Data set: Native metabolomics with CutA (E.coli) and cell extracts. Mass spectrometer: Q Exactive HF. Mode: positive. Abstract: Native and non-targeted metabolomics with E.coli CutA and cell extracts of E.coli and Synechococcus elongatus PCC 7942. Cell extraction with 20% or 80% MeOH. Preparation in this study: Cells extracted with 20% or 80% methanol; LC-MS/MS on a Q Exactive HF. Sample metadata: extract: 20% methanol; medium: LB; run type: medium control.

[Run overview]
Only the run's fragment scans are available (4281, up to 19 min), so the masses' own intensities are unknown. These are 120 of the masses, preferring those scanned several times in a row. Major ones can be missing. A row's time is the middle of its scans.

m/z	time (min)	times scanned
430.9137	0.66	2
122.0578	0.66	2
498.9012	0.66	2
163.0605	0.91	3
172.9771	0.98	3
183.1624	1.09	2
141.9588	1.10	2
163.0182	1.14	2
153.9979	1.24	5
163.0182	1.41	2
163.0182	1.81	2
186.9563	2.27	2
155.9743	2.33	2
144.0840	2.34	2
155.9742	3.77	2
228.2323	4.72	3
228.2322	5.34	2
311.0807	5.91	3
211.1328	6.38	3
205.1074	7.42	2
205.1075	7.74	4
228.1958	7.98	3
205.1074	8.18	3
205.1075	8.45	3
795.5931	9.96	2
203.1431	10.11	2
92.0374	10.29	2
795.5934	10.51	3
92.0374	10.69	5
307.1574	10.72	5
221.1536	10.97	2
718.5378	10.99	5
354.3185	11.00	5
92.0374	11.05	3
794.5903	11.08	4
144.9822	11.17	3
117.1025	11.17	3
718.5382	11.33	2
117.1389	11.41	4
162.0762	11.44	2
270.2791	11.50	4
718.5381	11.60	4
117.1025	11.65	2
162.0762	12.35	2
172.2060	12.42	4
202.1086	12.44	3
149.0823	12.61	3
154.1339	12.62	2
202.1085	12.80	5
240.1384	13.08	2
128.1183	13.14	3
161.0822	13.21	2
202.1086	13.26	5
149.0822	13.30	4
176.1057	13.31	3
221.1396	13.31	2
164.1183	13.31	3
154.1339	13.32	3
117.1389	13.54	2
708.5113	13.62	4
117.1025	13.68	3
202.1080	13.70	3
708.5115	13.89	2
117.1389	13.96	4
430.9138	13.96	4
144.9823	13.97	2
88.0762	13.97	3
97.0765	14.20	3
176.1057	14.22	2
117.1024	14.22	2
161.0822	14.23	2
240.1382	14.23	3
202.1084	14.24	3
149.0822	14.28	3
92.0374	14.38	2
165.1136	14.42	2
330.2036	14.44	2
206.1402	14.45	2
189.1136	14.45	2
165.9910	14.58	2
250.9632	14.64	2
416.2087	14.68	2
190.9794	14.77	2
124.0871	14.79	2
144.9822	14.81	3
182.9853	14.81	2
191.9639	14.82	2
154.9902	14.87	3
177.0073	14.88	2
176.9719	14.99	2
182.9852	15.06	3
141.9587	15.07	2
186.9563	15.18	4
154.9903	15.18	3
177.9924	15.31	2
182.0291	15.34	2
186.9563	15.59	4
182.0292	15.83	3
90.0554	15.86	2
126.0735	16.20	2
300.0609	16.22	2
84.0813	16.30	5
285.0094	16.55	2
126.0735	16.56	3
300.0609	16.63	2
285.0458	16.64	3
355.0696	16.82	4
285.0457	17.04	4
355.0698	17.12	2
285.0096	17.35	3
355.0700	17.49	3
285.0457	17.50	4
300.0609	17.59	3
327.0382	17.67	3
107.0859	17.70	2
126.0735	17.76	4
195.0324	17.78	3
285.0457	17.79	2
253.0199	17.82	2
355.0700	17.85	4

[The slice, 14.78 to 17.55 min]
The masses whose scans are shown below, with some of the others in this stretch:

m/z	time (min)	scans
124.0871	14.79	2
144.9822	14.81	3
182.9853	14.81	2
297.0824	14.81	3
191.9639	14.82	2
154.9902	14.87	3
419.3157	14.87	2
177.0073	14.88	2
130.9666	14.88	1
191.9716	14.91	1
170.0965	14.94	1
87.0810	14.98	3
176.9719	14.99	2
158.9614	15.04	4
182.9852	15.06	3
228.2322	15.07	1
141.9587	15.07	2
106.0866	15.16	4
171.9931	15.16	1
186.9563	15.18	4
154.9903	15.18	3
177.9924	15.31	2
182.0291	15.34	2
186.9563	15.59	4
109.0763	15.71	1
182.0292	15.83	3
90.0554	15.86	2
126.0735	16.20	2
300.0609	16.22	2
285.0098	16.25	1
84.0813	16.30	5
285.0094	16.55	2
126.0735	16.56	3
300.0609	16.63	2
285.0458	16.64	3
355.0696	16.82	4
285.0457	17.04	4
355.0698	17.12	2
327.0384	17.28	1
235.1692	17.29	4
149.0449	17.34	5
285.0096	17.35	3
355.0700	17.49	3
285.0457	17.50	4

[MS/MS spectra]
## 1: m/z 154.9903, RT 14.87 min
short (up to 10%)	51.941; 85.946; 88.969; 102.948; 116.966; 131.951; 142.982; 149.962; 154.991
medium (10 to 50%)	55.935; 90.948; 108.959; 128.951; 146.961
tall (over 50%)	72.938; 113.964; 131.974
Reads as inorganic or metal-containing ion. Confidence 0.80.

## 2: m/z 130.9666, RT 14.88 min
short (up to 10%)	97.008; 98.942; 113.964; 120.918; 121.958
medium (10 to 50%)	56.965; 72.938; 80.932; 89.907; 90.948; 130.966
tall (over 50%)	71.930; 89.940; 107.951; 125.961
Reads as inorganic or metal-containing ion. Confidence 0.80.

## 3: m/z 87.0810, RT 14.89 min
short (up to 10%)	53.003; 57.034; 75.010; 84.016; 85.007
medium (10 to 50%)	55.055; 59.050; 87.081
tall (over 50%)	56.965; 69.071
C5H11O+; most likely C5H10O as [M+H]+. No structure assigned. Confidence 0.89.
Chance of each structure for C5H10O [M+H]+:
- Pentanal, CCCCC=O (0.20)
- Cyclopentanol, OC1CCCC1 (0.06)
- 1-Penten-3-ol, C=CC(O)CC (0.05)
- Tetrahydropyran, C1CCOCC1 (0.05)
- something else (0.64)
Peak assignments:
- m/z 55.055 C4H7+ (CH4O lost)
- m/z 59.050 C3H7O+ (C2H4 lost)
- m/z 69.071 C5H9+ (H2O lost)
- m/z 87.081 C5H11O+ precursor

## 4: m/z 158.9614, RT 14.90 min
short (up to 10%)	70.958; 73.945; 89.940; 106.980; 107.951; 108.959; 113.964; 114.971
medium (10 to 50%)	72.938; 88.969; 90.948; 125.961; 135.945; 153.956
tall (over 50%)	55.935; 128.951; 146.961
Reads as salt cluster ion. Confidence 0.80.

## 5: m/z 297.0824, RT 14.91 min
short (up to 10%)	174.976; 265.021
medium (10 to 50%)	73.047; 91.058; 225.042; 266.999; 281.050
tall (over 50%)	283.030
Reads as iron adduct ion (FeC10H25O4S+). Confidence 0.68.

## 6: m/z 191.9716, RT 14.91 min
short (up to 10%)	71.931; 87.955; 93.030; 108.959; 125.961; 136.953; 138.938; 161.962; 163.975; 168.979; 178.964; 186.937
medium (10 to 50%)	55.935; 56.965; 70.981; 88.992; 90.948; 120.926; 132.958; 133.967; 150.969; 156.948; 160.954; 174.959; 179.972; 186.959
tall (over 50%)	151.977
Reads as inorganic or metal-containing ion. Confidence 0.80.

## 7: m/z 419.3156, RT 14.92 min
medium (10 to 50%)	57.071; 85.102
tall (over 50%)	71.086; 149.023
By mass alone: 149.023 C8H5O3+, 85.102 C6H13+. Often a marker: 149.023 (phthalate); isomers are possible.

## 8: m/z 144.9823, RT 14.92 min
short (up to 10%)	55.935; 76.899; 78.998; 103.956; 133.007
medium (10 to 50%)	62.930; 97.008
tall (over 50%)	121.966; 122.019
Reads as inorganic or metal-containing ion. This scan alone may not settle the call. Confidence 0.78.

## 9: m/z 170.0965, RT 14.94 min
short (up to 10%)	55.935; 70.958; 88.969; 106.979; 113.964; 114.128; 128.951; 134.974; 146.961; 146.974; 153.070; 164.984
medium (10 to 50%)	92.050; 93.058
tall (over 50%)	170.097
Composition C12H12N+; not identified further.

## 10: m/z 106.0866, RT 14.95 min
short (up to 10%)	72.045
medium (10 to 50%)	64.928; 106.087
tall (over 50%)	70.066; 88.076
Likely Diethanolamine, OCCNCCO (C4H11NO2, [M+H]+). Confidence 0.87. Class: Organonitrogen compounds.
Chance of each structure for C4H11NO2 [M+H]+:
- Diethanolamine, OCCNCCO (0.87)
- something else (0.13)
Peak assignments:
- m/z 70.066 C4H8N+ (2 H2O lost)
- m/z 72.045 C3H6NO+
- m/z 88.076 C4H10NO+ (H2O lost)
- m/z 106.087 C4H12NO2+ precursor

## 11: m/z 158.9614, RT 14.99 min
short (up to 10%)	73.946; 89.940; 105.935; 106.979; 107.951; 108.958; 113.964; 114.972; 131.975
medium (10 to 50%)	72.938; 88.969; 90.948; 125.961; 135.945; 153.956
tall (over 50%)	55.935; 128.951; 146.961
Reads as salt cluster ion. Confidence 0.80.

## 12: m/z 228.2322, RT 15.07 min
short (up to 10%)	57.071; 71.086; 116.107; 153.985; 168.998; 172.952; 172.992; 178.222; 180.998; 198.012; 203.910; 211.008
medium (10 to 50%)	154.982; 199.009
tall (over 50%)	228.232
Tentative composition C14H30NO+. The call may need more than this one scan.

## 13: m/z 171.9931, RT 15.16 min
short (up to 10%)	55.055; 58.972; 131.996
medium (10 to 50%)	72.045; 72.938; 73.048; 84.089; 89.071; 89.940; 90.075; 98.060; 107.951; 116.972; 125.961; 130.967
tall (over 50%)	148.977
Reads as iron adduct ion (FeC4H8N2O2+). Confidence 0.90.

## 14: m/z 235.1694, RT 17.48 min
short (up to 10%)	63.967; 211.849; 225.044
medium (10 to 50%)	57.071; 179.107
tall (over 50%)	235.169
C15H23O2+; most likely C15H22O2 as [M+H]+. No structure assigned. Confidence 0.88.
Chance of each structure for C15H22O2 [M+H]+:
- 3,5-Ditert-butyl-4-hydroxybenzaldehyde, CC(C)(C)c1cc(C=O)cc(C(C)(C)C)c1O (0.41)
- 3,5-Di-tert-butylsalicylaldehyde, CC(C)(C)c1cc(C=O)c(O)c(C(C)(C)C)c1 (0.09)
- something else (0.50)
Peak assignments:
- m/z 57.071 C4H9+
- m/z 179.107 C11H15O2+ (C4H8 lost)
- m/z 235.169 C15H23O2+ precursor

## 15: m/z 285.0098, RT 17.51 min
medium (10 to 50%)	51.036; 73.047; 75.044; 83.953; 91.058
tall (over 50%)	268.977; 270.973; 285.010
Reads as inorganic or metal-containing ion. Confidence 0.80.

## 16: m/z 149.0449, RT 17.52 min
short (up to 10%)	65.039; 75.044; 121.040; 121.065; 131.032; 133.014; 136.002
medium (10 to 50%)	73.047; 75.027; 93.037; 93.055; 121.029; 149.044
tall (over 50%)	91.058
By mass alone: 93.055 C3H9O3+.

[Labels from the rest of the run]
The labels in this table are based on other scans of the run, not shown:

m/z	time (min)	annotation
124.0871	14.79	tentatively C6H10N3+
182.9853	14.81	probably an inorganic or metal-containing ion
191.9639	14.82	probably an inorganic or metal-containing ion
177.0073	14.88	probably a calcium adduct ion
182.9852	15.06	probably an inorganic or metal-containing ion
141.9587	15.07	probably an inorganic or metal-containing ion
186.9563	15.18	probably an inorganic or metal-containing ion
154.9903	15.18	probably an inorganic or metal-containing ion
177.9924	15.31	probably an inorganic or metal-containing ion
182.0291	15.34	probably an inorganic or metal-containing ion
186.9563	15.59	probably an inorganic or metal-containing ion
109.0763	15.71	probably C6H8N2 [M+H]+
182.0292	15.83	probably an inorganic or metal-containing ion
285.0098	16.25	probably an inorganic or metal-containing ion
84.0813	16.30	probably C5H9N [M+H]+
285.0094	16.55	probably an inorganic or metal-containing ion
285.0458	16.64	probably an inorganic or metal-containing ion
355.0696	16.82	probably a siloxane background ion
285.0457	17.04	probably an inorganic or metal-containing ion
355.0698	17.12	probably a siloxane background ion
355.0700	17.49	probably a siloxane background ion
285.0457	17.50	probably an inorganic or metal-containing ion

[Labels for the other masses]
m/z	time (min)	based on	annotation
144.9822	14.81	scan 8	probably an inorganic or metal-containing ion
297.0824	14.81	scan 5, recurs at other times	probably an iron adduct ion (perhaps background, or a peak's tail)
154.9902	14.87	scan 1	probably an inorganic or metal-containing ion
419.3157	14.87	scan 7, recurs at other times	no label (perhaps background, or a peak's tail)
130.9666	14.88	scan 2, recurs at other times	probably an inorganic or metal-containing ion (perhaps background, or a peak's tail)
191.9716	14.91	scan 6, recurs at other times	probably an inorganic or metal-containing ion (perhaps background, or a peak's tail)
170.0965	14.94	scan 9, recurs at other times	probably C12H12N+ (perhaps background, or a peak's tail)
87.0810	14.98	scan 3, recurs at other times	probably C5H10O [M+H]+ (perhaps background, or a peak's tail)
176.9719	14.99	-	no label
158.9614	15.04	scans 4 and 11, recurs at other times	probably a salt cluster ion (perhaps background, or a peak's tail)
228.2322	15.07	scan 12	tentatively C14H30NO+
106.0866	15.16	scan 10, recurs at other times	likely Diethanolamine, C4H11NO2 [M+H]+, usually a lab contaminant (perhaps background, or a peak's tail)
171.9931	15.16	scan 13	probably an iron adduct ion
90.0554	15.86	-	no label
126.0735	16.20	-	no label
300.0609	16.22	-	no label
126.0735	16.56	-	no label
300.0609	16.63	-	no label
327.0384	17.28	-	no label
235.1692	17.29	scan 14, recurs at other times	probably C15H22O2 [M+H]+ (perhaps background, or a peak's tail)
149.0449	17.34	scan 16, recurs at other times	no label (perhaps background, or a peak's tail)
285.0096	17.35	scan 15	probably an inorganic or metal-containing ion